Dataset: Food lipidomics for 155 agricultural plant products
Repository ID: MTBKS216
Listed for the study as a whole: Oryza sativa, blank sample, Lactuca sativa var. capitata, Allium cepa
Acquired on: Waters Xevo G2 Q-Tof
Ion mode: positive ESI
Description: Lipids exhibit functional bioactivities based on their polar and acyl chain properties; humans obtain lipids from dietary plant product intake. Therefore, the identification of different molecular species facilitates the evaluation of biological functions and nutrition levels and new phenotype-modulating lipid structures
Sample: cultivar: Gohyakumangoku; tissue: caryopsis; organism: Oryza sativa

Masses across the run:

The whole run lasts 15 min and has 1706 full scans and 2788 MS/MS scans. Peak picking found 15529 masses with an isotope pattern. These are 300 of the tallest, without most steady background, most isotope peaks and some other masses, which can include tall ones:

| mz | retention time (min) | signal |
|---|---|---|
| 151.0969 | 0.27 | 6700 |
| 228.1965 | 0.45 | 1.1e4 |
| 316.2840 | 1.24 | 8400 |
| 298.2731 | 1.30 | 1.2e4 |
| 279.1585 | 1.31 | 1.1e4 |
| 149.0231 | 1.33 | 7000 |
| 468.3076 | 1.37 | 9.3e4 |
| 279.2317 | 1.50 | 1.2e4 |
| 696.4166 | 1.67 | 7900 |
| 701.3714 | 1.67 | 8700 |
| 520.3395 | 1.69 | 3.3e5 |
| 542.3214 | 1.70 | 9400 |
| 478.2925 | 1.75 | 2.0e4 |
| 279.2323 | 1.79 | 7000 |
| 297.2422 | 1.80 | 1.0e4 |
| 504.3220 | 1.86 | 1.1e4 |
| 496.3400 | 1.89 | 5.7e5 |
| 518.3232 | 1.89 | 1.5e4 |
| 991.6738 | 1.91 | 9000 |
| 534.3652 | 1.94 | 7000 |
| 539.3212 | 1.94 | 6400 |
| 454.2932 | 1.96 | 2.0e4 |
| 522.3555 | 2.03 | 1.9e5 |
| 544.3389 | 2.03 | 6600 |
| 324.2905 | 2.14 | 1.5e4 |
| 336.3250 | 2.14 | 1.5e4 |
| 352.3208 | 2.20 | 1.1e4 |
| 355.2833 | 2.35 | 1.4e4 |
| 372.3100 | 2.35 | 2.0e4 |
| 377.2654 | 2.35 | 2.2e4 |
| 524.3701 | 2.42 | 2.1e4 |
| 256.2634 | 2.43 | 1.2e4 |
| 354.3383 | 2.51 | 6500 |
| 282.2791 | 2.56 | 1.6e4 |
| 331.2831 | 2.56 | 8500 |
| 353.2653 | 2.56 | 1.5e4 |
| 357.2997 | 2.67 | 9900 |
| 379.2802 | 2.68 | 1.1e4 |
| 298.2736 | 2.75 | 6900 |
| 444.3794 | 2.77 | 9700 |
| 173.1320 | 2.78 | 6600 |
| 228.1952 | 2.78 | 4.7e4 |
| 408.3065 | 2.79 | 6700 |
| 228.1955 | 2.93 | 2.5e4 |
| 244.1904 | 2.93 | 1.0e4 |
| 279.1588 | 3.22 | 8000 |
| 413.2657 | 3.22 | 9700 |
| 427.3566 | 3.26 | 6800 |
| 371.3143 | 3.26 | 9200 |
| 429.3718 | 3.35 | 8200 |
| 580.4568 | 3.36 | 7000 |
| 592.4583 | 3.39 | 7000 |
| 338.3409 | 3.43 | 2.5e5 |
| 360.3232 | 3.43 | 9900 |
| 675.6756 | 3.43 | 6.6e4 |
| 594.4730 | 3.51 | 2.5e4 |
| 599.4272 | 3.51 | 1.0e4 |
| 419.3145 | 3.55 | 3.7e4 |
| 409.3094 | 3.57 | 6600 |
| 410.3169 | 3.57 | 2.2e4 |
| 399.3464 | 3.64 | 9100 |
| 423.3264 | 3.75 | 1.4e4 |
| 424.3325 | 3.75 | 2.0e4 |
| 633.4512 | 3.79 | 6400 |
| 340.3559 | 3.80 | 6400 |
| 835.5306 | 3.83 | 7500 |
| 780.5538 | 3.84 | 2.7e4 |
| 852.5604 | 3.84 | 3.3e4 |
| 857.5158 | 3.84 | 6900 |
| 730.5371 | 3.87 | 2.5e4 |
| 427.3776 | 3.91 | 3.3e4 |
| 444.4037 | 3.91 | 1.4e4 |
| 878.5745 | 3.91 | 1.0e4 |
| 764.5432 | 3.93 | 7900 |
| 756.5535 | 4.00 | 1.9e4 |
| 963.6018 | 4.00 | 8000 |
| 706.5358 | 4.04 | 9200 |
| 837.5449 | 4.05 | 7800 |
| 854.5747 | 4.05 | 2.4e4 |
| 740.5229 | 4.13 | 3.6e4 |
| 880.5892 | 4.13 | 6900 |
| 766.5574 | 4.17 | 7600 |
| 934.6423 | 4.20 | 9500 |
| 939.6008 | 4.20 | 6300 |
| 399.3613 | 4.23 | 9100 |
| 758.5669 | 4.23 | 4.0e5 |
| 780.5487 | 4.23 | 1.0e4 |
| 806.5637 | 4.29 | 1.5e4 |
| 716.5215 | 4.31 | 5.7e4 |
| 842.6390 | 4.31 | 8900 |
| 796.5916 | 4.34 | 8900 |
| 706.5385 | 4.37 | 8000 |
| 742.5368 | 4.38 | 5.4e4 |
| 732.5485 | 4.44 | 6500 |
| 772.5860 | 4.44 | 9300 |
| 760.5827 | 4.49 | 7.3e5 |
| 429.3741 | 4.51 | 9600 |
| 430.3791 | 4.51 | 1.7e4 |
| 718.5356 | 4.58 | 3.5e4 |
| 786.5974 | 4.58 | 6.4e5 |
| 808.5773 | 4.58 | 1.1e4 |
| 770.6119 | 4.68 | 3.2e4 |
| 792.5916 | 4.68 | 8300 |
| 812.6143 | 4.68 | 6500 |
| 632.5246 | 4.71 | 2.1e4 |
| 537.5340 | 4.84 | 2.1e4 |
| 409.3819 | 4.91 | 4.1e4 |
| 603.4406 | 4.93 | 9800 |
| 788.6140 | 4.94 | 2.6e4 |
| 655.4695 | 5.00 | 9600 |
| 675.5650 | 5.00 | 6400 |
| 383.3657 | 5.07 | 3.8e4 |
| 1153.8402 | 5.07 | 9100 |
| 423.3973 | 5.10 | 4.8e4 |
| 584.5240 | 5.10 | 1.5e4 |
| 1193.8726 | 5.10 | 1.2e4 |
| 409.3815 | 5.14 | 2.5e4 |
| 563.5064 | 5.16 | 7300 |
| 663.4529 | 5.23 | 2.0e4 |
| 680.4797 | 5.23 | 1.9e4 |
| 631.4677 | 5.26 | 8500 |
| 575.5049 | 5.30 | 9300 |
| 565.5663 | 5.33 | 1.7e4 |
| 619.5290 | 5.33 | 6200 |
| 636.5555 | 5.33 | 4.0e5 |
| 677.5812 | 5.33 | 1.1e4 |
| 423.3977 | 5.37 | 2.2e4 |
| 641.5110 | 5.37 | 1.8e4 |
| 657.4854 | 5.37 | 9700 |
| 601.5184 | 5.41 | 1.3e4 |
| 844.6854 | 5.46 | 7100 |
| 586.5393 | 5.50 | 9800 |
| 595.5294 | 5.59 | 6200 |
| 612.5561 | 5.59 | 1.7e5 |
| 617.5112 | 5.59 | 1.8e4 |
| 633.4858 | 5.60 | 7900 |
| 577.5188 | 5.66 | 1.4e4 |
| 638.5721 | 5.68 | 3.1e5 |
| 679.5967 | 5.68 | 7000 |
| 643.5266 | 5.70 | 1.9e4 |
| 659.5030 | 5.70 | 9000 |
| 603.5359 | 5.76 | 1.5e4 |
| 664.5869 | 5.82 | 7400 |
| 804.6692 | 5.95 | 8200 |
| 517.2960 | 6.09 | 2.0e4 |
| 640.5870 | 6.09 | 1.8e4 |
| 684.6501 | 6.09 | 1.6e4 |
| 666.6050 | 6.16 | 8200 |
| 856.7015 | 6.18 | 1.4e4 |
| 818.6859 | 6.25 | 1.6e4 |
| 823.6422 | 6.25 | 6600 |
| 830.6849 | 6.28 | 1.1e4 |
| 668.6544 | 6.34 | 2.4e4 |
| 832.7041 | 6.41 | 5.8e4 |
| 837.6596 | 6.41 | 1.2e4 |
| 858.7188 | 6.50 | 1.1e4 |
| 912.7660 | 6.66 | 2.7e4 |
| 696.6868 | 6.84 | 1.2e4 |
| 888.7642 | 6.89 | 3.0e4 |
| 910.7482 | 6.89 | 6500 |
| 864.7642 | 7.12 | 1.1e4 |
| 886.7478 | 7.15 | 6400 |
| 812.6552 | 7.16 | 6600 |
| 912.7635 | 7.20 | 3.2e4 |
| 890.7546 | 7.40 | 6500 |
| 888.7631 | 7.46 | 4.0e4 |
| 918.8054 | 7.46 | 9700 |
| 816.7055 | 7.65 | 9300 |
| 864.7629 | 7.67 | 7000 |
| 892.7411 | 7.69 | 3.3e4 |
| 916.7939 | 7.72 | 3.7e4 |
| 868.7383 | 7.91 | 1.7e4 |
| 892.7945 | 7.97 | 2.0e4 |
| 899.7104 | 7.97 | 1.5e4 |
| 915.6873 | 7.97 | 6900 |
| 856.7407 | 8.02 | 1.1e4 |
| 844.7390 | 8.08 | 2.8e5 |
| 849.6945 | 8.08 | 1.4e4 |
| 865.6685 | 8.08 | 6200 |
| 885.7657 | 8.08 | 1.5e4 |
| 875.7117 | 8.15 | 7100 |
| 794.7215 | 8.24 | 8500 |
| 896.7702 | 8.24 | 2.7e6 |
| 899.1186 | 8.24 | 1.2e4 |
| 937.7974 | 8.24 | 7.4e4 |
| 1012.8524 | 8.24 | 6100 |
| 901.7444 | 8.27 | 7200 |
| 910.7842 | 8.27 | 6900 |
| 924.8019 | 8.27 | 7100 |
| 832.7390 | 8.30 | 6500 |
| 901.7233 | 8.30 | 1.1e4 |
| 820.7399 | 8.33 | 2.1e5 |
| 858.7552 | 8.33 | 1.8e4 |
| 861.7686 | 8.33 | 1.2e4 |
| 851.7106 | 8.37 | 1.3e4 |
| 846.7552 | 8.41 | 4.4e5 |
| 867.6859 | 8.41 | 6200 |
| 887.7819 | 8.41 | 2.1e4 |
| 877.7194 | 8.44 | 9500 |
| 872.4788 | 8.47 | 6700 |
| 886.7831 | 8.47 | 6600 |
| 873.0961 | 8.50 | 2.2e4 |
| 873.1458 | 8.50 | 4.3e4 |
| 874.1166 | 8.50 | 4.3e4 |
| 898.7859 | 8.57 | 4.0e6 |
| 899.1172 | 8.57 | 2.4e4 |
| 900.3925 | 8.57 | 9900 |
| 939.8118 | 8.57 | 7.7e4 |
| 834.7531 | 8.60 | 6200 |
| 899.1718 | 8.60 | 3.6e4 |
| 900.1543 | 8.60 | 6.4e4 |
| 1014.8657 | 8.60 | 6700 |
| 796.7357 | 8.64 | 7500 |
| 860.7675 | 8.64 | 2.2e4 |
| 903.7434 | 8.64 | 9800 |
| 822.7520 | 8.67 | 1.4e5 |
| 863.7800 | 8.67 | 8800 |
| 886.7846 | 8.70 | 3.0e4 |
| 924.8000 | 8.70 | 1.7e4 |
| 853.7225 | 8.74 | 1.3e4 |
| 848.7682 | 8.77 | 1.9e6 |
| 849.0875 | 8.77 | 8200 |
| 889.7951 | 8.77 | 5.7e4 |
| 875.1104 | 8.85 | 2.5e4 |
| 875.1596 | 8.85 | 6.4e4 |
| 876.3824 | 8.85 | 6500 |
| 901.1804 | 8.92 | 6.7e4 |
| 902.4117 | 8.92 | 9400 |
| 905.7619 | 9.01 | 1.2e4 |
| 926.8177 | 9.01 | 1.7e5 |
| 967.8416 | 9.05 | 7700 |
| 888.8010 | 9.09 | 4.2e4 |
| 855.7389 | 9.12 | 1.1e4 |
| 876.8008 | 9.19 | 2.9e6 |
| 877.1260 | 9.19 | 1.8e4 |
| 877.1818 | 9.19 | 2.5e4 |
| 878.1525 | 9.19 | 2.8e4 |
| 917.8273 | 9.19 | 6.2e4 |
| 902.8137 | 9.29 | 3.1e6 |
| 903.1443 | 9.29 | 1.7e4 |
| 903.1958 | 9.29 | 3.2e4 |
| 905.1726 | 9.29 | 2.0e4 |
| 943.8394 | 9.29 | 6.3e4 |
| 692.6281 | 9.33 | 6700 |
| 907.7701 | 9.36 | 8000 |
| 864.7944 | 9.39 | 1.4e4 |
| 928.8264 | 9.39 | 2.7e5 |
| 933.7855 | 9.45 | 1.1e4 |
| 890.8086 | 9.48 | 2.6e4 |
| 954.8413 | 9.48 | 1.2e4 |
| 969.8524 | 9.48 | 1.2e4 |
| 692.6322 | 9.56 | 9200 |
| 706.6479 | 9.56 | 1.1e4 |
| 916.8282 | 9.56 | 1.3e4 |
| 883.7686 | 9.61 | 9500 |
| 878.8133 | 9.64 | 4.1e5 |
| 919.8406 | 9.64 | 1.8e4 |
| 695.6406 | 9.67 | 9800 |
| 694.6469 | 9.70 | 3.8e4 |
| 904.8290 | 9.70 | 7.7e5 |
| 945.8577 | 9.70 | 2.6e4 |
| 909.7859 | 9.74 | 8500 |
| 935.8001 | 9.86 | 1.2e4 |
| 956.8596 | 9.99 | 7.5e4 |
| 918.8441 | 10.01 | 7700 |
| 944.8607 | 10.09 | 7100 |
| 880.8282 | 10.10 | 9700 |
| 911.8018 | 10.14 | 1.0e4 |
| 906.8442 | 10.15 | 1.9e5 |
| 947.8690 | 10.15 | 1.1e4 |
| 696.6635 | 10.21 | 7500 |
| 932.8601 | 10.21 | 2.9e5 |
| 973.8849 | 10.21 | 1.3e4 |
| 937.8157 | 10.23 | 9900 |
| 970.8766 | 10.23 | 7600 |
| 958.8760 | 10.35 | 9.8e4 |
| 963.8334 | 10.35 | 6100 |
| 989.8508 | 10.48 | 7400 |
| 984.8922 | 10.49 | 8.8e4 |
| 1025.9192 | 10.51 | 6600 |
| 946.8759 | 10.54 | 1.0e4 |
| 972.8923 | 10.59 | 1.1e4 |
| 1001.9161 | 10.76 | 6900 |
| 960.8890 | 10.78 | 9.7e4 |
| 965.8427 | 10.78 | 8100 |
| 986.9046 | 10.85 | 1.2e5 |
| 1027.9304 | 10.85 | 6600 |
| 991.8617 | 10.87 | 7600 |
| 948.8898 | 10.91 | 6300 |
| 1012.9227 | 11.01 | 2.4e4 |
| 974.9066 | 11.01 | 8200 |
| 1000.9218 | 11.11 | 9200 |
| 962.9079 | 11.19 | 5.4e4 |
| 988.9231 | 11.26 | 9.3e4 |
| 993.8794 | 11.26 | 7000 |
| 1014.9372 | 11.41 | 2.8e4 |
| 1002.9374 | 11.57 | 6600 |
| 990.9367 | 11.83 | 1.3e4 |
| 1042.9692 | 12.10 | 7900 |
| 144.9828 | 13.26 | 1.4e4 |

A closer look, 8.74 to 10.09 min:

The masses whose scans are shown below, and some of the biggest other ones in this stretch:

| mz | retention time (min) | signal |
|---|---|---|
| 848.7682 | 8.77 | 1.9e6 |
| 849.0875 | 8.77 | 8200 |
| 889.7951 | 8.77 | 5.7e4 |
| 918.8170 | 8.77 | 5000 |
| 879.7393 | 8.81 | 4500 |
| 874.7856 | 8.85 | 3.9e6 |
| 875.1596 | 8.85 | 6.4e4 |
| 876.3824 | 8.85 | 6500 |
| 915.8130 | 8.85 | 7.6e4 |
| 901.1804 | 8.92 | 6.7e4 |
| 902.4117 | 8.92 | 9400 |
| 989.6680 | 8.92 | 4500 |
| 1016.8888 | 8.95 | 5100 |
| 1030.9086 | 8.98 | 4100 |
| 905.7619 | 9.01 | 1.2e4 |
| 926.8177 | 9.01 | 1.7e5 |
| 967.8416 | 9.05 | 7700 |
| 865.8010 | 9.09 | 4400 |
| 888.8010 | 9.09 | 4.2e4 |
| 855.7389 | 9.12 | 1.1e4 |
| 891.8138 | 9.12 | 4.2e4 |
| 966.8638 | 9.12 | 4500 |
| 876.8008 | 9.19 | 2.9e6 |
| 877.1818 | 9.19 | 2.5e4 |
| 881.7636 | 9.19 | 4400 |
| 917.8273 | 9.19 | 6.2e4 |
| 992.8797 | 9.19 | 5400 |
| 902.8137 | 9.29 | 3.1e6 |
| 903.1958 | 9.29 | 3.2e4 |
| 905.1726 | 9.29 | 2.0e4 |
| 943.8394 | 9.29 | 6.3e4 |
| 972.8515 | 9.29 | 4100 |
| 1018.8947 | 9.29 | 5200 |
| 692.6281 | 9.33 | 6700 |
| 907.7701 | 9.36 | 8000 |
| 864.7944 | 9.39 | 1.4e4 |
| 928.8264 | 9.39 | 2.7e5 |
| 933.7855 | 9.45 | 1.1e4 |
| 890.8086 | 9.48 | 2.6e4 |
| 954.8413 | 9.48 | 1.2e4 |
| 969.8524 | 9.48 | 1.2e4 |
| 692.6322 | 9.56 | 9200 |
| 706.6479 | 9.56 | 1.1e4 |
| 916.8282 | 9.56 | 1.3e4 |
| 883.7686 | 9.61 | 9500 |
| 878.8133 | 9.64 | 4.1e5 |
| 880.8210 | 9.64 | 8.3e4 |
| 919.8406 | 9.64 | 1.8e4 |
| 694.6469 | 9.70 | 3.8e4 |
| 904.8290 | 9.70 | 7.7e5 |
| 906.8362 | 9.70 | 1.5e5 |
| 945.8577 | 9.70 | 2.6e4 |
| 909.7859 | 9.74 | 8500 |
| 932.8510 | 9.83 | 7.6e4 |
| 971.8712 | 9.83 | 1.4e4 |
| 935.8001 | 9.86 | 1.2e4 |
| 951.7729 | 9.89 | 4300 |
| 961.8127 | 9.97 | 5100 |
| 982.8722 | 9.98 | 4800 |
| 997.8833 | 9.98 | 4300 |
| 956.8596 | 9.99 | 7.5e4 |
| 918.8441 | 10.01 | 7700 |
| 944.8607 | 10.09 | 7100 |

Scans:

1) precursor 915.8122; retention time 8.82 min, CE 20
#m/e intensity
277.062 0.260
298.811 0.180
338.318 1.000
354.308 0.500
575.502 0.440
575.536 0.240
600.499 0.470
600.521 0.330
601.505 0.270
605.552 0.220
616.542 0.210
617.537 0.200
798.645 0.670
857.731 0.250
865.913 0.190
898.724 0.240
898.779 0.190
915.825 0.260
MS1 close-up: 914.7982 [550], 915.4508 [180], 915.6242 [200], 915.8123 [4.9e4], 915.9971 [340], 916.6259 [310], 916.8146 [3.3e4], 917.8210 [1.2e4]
Composition C57H107N2O6+; not identified further. Another ion of the same compound would help confirm this. (p = 0.91).
Peaks:
- 600.499 = C38H66NO4+
- 600.521 = C35H70NO6+
- 857.731 = C53H97N2O6+
- 898.779 = C57H104NO6+

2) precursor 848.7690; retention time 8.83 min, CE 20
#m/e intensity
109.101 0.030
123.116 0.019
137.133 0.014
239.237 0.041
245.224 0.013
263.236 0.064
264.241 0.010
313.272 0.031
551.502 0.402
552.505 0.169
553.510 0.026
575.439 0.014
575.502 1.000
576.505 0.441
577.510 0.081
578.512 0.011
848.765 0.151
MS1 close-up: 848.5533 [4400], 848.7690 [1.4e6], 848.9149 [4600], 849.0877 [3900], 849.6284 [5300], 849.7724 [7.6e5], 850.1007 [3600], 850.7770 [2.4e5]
triacylglycerol; TG 50:2; C53H98O6; [M+NH4]+.
Peaks:
- 239.237 = C16H31O+
- 263.236 = C18H31O+
- 551.502 = C35H67O4+
- 575.502 = C37H67O4+
- 848.765 = C53H102NO6+ precursor

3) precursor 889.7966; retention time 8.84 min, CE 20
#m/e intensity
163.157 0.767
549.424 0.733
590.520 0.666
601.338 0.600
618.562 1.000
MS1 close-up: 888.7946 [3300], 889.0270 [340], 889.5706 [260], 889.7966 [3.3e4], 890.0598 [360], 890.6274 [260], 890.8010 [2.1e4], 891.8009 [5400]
Composition C55H105N2O6+; not identified further. Another ion of the same compound would help confirm this. (p = 0.94).
Peaks:
- 549.424 = C32H57N2O5+
- 618.562 = C36H76NO6+

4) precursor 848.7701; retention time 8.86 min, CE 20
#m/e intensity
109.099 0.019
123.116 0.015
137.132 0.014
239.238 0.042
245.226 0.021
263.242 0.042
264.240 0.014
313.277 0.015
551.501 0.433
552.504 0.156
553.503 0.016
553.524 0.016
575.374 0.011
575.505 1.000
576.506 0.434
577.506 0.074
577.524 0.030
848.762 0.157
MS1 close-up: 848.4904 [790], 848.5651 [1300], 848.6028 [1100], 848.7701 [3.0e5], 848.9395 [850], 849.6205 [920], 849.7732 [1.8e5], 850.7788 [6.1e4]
triacylglycerol; TG 50:2; C53H98O6; [M+NH4]+.
Peaks:
- 239.238 = C16H31O+
- 551.501 = C35H67O4+
- 575.505 = C37H67O4+
- 848.762 = C53H102NO6+ precursor

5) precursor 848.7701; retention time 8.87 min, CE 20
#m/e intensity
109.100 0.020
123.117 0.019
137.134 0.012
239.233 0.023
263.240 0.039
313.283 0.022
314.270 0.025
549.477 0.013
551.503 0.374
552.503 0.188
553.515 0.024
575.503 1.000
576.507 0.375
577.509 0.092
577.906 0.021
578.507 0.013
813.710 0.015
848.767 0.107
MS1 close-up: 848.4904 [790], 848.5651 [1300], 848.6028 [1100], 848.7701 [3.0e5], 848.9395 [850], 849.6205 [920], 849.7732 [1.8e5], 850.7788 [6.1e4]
Lipid: TG 50:2 (C53H98O6, [M+NH4]+).
Peaks:
- 551.503 = C35H67O4+
- 552.503 = C34H66NO4+
- 575.503 = C37H67O4+
- 848.767 = C53H102NO6+ precursor

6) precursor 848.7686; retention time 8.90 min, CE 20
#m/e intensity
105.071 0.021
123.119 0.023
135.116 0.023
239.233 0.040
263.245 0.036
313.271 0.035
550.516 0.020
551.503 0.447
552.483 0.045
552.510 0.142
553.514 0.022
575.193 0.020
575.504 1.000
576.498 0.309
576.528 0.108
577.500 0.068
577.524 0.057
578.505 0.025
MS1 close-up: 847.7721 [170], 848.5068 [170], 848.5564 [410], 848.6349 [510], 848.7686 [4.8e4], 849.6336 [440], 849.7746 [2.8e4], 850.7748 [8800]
Composition C53H102NO6+; not identified further. (p = 0.99).
Peaks:
- 551.503 = C35H67O4+
- 575.504 = C37H67O4+
- 576.498 = C36H66NO4+
- 577.524 = C37H69O4+

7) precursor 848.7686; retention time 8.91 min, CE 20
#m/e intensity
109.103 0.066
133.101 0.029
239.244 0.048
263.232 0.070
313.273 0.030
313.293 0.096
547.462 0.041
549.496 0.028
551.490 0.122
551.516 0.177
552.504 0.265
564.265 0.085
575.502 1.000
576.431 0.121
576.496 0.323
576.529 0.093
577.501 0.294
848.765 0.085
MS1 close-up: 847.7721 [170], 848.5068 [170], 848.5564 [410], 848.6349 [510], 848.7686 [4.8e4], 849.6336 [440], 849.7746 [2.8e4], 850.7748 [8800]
Composition C53H102NO6+; not identified further. (p = 0.98). Likely class: Glycerolipids.
Peaks:
- 575.502 = C37H67O4+
- 576.496 = C36H66NO4+
- 848.765 = C53H102NO6+ precursor

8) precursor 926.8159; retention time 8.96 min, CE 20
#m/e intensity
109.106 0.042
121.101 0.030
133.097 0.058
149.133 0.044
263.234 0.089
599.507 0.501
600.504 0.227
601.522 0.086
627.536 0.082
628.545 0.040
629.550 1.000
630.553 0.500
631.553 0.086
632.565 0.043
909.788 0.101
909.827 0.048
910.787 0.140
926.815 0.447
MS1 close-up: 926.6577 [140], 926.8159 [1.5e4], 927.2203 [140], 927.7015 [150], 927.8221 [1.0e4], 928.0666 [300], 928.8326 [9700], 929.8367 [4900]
Lipid: TG 56:5 (C59H104O6, [M+NH4]+). Sum composition; the individual chains are not resolved.
Peaks:
- 149.133 = C11H17+
- 599.507 = C39H67O4+
- 601.522 = C39H69O4+
- 627.536 = C41H71O4+
- 629.550 = C41H73O4+
- 632.565 = C40H74NO4+
- 909.788 = C59H105O6+
- 910.787 = C58H104NO6+
- 926.815 = C59H108NO6+ precursor

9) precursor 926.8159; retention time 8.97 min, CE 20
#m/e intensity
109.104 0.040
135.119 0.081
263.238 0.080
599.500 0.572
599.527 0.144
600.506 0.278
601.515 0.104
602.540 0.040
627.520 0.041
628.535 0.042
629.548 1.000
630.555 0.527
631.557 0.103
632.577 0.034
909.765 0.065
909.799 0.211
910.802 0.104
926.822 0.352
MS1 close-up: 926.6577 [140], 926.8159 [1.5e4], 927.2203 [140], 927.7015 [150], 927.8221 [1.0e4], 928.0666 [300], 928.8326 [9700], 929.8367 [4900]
triacylglycerol; TG 56:5; C59H104O6; [M+NH4]+. Only the total of carbons and double bonds is known.
Peaks:
- 263.238 = C18H31O+
- 599.500 = C39H67O4+
- 601.515 = C39H69O4+
- 602.540 = C35H72NO6+
- 628.535 = C40H70NO4+
- 629.548 = C41H73O4+
- 926.822 = C59H108NO6+ precursor

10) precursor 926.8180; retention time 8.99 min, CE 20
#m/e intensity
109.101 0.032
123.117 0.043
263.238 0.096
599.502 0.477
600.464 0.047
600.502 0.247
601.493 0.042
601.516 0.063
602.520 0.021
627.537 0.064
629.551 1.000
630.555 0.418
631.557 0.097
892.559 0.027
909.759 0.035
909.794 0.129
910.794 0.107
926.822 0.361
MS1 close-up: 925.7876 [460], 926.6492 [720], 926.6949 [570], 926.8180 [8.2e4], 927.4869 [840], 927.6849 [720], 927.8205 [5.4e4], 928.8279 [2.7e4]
Composition C59H108NO6+; not identified further. (p = 1.00).
Peaks:
- 123.117 = C9H15+
- 263.238 = C18H31O+
- 599.502 = C39H67O4+
- 600.464 = C37H62NO5+
- 600.502 = C38H66NO4+
- 601.516 = C39H69O4+
- 627.537 = C41H71O4+
- 629.551 = C41H73O4+
- 909.794 = C59H105O6+
- 910.794 = C58H104NO6+
- 926.822 = C59H108NO6+ precursor

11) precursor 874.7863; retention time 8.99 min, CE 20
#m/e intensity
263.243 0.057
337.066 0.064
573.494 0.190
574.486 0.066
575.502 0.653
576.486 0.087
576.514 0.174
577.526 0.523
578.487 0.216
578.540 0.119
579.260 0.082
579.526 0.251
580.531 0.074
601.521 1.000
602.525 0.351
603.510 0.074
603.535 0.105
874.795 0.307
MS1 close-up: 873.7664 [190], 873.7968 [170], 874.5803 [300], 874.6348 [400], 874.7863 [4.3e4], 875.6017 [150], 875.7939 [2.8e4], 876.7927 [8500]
Composition C55H104NO6+; not identified further. (p = 1.00). Likely class: Glycerolipids.
Peaks:
- 574.486 = C36H64NO4+
- 575.502 = C37H67O4+
- 601.521 = C39H69O4+
- 603.535 = C39H71O4+
- 874.795 = C55H104NO6+ precursor

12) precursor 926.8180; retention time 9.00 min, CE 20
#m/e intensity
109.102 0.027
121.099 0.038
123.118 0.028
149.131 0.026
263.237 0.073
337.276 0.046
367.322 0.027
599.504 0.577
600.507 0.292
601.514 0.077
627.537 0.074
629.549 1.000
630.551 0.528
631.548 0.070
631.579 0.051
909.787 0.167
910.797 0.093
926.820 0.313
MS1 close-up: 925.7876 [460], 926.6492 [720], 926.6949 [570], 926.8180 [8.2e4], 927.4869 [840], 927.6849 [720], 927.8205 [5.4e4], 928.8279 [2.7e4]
triacylglycerol; TG 56:5; C59H104O6; [M+NH4]+.
Peaks:
- 263.237 = C18H31O+
- 337.276 = C21H37O3+
- 599.504 = C39H67O4+
- 627.537 = C41H71O4+
- 629.549 = C41H73O4+
- 909.787 = C59H105O6+
- 926.820 = C59H108NO6+ precursor

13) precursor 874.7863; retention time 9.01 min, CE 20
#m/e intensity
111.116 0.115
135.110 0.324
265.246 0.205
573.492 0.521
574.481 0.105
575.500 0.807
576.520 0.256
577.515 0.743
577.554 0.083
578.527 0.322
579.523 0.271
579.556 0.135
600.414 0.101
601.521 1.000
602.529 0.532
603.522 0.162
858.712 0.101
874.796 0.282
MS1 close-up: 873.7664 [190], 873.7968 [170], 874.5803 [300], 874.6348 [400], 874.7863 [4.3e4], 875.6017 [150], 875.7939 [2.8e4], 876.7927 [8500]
Composition C55H104NO6+; not identified further. (p = 0.97). Likely class: Glycerolipids.
Peaks:
- 111.116 = C8H15+
- 573.492 = C37H65O4+
- 574.481 = C36H64NO4+
- 575.500 = C37H67O4+
- 576.520 = C33H70NO6+
- 577.515 = C37H69O4+
- 577.554 = C38H73O3+
- 601.521 = C39H69O4+
- 874.796 = C55H104NO6+ precursor

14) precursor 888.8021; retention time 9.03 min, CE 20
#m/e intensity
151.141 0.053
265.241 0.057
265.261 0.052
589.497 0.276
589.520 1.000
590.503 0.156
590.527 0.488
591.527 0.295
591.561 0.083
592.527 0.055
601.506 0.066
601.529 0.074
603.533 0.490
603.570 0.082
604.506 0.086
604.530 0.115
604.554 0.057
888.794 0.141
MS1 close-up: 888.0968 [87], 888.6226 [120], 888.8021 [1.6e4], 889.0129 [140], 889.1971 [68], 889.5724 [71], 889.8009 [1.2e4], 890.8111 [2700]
Composition C56H106NO6+; not identified further. (p = 0.97).
Peaks:
- 589.520 = C38H69O4+
- 592.527 = C37H70NO4+
- 603.533 = C39H71O4+
- 603.570 = C40H75O3+
- 604.530 = C38H70NO4+
- 604.554 = C35H74NO6+
- 888.794 = C56H106NO6+ precursor

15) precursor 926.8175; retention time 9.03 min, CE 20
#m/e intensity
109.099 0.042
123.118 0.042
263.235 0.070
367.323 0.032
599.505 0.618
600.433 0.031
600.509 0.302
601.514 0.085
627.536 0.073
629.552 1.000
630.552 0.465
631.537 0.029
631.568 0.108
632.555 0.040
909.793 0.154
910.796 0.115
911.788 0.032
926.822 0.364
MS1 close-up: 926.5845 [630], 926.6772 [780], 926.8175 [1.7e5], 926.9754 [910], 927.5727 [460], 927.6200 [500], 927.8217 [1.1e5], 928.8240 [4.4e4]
[M+NH4]+ of TG 56:5, C59H104O6 (rule-based lipid annotation).
Peaks:
- 123.118 = C9H15+
- 599.505 = C39H67O4+
- 627.536 = C41H71O4+
- 629.552 = C41H73O4+
- 631.568 = C41H75O4+
- 909.793 = C59H105O6+
- 926.822 = C59H108NO6+ precursor

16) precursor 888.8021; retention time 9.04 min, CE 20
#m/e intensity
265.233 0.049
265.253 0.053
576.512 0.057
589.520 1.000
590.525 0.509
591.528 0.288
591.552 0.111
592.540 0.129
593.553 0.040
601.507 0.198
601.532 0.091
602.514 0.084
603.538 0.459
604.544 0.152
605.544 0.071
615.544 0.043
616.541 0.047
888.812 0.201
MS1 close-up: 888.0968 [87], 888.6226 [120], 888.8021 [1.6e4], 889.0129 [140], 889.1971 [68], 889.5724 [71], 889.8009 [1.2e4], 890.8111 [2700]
[M+NH4]+ of TG 53:3, C56H102O6 (rule-based lipid annotation). Sum composition; the individual chains are not resolved.
Peaks:
- 265.253 = C18H33O+
- 589.520 = C38H69O4+
- 593.553 = C38H73O4+
- 602.514 = C38H68NO4+
- 603.538 = C39H71O4+
- 888.812 = C56H106NO6+ precursor

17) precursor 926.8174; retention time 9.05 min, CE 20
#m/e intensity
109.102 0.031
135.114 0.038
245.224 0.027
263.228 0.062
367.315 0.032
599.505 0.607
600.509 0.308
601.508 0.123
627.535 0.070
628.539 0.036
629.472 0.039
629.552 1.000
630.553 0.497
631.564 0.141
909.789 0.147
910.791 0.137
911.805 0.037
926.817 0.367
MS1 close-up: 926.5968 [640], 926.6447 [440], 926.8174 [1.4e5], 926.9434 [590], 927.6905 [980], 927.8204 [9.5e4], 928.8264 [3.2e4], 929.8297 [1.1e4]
Level 3: TG 56:5 | C59H104O6 | [M+NH4]+.
Peaks:
- 599.505 = C39H67O4+
- 627.535 = C41H71O4+
- 629.552 = C41H73O4+
- 631.564 = C41H75O4+
- 909.789 = C59H105O6+
- 910.791 = C58H104NO6+
- 926.817 = C59H108NO6+ precursor

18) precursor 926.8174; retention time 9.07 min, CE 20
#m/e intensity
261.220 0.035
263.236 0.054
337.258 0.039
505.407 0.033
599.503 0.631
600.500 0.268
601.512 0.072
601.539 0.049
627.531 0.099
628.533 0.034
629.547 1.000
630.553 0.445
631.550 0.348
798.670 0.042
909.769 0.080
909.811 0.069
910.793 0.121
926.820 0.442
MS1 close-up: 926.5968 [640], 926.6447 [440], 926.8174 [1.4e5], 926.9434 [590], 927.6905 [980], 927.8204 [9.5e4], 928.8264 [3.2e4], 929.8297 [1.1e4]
Composition C59H108NO6+; not identified further. (p = 1.00). Likely class: Glycerolipids.
Peaks:
- 263.236 = C18H31O+
- 599.503 = C39H67O4+
- 600.500 = C38H66NO4+
- 601.539 = C36H73O6+
- 627.531 = C41H71O4+
- 629.547 = C41H73O4+
- 910.793 = C58H104NO6+
- 926.820 = C59H108NO6+ precursor

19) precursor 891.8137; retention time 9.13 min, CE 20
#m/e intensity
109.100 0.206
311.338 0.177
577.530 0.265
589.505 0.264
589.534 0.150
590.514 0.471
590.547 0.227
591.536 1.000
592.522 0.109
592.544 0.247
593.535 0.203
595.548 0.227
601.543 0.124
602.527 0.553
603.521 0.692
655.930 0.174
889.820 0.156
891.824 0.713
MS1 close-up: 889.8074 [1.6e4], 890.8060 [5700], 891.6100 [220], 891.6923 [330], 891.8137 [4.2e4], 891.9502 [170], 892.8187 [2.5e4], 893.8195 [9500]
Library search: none. No formula scored well.

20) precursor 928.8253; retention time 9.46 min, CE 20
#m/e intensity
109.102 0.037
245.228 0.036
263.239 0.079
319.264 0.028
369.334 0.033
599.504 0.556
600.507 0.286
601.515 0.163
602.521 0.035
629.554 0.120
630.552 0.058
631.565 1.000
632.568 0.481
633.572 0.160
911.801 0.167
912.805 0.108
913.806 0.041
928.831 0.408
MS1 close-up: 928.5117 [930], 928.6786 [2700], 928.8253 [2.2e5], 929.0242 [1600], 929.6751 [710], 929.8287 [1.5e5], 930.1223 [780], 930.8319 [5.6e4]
Ion C59H110NO6+, likely [M+NH4]+ of C59H106O6; structure open. (p = 0.98). Likely class: Glycerolipids.
Peaks:
- 599.504 = C39H67O4+
- 601.515 = C39H69O4+
- 629.554 = C41H73O4+
- 631.565 = C41H75O4+
- 911.801 = C59H107O6+
- 912.805 = C58H106NO6+
- 928.831 = C59H110NO6+ precursor

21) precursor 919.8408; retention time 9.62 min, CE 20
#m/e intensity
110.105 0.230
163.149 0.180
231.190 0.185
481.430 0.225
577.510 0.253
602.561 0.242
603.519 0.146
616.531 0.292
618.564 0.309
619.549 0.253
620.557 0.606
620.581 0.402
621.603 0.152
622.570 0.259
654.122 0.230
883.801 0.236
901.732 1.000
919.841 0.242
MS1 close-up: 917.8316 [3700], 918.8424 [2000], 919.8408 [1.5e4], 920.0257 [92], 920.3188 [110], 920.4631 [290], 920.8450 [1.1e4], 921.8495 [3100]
Composition C57H111N2O6+; not identified further. Another ion of the same compound would help confirm this. (p = 0.94).
Peaks:
- 163.149 = C12H19+
- 577.510 = C32H69N2O6+
- 618.564 = C36H76NO6+
- 620.557 = C39H74NO4+
- 919.841 = C57H111N2O6+ precursor

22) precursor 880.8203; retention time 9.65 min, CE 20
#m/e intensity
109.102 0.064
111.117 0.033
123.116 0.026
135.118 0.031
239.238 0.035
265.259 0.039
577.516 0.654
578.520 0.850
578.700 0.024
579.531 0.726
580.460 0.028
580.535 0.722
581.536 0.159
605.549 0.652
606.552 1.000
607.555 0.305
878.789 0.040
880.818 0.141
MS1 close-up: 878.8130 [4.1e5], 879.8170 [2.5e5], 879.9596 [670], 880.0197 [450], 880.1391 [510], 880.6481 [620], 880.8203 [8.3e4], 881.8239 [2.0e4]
Composition C55H108NO6+; not identified further. What was isolated is the M+2 isotope of that ion.

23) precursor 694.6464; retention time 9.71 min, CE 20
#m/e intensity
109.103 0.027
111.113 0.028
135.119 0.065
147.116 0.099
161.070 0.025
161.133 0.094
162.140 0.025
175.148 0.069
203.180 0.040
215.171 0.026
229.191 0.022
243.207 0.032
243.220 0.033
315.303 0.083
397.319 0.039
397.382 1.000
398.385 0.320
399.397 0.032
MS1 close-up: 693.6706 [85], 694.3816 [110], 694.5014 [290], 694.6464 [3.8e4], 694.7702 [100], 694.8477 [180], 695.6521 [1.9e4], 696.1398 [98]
[M+NH4]+ of C47H80O2; a weak lead is SE 29:1/18:2, CCCCCC=CCC=CCCCCCCCC(=O)OC1CCC2(C)C(=CCC3C2CCC2(C)C(C(C)CCC(CC)C(C)C)CCC32)C1 or something close to it. (p = 0.50). Likely class: Steroids and steroid derivatives.
Peaks:
- 147.116 = C11H15+
- 161.133 = C12H17+
- 175.148 = C13H19+
- 315.303 = C23H39+
- 397.382 = C29H49+

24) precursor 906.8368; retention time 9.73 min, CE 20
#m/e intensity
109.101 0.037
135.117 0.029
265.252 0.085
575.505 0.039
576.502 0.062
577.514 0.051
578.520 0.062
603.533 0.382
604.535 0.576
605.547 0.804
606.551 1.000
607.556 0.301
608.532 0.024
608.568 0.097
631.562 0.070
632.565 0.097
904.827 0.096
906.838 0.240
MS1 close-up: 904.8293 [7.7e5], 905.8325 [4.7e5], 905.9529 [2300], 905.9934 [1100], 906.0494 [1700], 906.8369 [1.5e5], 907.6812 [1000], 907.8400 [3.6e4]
Composition C57H110NO6+; not identified further. What was isolated is the M+2 isotope of that ion.

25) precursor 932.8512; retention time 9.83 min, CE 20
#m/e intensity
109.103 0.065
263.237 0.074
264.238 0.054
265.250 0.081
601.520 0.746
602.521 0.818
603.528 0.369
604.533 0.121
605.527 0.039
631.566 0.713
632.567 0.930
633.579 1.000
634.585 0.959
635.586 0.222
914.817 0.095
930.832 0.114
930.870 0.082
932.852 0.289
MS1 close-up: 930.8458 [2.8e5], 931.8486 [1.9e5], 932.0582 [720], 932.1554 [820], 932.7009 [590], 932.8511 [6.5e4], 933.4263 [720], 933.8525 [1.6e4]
Composition C59H112NO6+; not identified further. What was isolated is the M+2 isotope of that ion. (p = 0.95)

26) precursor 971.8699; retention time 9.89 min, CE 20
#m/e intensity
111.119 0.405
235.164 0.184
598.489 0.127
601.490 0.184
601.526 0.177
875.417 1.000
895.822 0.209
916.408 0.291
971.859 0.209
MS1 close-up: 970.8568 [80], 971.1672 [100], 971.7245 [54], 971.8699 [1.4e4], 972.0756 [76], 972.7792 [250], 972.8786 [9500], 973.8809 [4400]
Composition C61H115N2O6+; not identified further. Another ion of the same compound would help confirm this. Much of the strong signal is not assigned to this ion.

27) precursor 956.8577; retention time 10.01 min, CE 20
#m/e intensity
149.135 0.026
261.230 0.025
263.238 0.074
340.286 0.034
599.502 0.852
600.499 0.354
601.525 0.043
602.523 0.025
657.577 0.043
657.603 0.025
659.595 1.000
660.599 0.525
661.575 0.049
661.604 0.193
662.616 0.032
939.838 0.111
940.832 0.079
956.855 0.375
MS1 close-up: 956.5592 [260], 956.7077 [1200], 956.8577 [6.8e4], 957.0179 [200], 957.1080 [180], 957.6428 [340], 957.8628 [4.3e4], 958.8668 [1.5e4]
Composition C61H114NO6+; not identified further. (p = 1.00).
Peaks:
- 263.238 = C18H31O+
- 599.502 = C39H67O4+
- 600.499 = C38H66NO4+
- 657.577 = C43H77O4+
- 659.595 = C43H79O4+
- 661.575 = C42H77O5+
- 939.838 = C61H111O6+
- 940.832 = C60H110NO6+
- 956.855 = C61H114NO6+ precursor

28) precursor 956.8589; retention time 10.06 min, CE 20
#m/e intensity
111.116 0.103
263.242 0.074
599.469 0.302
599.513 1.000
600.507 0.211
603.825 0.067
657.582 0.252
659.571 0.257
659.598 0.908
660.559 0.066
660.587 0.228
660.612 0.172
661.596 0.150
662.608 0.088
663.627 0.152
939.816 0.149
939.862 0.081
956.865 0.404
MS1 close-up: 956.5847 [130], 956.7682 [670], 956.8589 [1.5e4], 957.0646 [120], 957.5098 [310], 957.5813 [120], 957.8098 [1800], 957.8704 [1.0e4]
Composition C61H114NO6+; not identified further. (p = 0.96). Likely class: Glycerolipids.
Peaks:
- 111.116 = C8H15+
- 657.582 = C43H77O4+
- 659.598 = C43H79O4+
- 660.559 = C41H74NO5+
- 660.587 = C42H78NO4+
- 660.612 = C39H82NO6+
- 662.608 = C42H80NO4+
- 663.627 = C43H83O4+
- 956.865 = C61H114NO6+ precursor

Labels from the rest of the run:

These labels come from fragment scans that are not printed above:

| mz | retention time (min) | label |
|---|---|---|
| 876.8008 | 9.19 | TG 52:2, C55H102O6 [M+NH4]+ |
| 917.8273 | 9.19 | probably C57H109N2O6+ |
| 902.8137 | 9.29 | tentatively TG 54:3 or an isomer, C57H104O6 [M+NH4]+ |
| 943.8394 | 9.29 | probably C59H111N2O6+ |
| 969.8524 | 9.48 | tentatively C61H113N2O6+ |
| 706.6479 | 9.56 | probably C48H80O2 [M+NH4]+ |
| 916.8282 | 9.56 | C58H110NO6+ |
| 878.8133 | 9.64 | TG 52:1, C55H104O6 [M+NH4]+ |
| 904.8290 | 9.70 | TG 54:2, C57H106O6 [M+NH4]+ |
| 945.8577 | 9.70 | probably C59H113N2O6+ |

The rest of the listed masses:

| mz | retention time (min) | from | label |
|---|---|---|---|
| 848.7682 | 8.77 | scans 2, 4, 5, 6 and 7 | TG 50:2, C53H98O6 [M+NH4]+ |
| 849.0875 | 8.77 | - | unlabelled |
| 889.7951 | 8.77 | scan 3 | probably C55H105N2O6+ |
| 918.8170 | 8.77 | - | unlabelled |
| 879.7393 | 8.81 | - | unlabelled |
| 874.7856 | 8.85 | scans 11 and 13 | C55H104NO6+ |
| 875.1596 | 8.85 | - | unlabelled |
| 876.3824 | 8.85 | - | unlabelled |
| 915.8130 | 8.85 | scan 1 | probably C57H107N2O6+ |
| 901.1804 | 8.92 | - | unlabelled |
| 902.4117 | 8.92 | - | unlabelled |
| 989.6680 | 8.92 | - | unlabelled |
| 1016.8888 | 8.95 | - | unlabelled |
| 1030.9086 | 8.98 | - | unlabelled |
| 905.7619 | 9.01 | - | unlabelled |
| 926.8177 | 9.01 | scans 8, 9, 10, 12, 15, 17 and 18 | TG 56:5, C59H104O6 [M+NH4]+ |
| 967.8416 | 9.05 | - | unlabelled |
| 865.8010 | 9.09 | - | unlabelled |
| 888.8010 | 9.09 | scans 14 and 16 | TG 53:3, C56H102O6 [M+NH4]+ |
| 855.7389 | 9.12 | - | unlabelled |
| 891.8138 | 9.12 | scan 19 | unlabelled |
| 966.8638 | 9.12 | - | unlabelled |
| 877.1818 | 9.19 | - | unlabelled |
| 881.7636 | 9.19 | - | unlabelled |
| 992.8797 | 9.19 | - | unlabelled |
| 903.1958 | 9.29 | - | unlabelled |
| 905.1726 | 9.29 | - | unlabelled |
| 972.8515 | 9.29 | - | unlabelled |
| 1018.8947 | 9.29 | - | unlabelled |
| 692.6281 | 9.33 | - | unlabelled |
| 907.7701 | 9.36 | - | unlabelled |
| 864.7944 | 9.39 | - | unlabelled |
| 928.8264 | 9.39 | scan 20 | probably C59H106O6 [M+NH4]+ |
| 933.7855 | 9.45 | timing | probably [M+Na]+ of the molecule that gives 928.8264 (C59H106O6) |
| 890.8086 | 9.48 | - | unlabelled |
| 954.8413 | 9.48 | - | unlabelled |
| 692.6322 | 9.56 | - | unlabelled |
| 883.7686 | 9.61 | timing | probably [M+Na]+ of the molecule that gives 878.8133 (TG 52:1) |
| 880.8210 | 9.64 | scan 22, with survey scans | probably an isotope peak of 878.8133 |
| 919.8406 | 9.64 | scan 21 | probably C57H111N2O6+ |
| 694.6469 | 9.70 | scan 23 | tentatively SE 29:1/18:2 or an isomer, C47H80O2 [M+NH4]+ |
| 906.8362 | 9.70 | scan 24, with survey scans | probably an isotope peak of 904.8290 |
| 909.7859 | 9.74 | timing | probably [M+Na]+ of the molecule that gives 904.8290 (TG 54:2) |
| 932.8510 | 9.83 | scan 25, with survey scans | probably an isotope peak of 930.8452 |
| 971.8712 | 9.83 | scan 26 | probably C61H115N2O6+ (the spectrum may be mixed) |
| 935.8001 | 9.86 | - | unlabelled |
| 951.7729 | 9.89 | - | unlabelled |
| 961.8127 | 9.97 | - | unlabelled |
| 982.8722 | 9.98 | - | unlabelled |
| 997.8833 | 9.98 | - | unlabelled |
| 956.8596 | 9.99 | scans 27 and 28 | C61H114NO6+ |
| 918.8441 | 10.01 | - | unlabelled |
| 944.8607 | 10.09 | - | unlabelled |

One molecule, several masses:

- At 9.39 min, 2 masses probably come from one molecule, C59H106O6: 928.8264 [M+NH4]+ and 933.7855 [M+Na]+.
- At 9.64 min, 2 masses probably come from one molecule, TG 52:1 (C55H104O6): 878.8133 [M+NH4]+ and 883.7686 [M+Na]+.
- At 9.70 min, 2 masses probably come from one molecule, TG 54:2 (C57H106O6): 904.8290 [M+NH4]+ and 909.7859 [M+Na]+.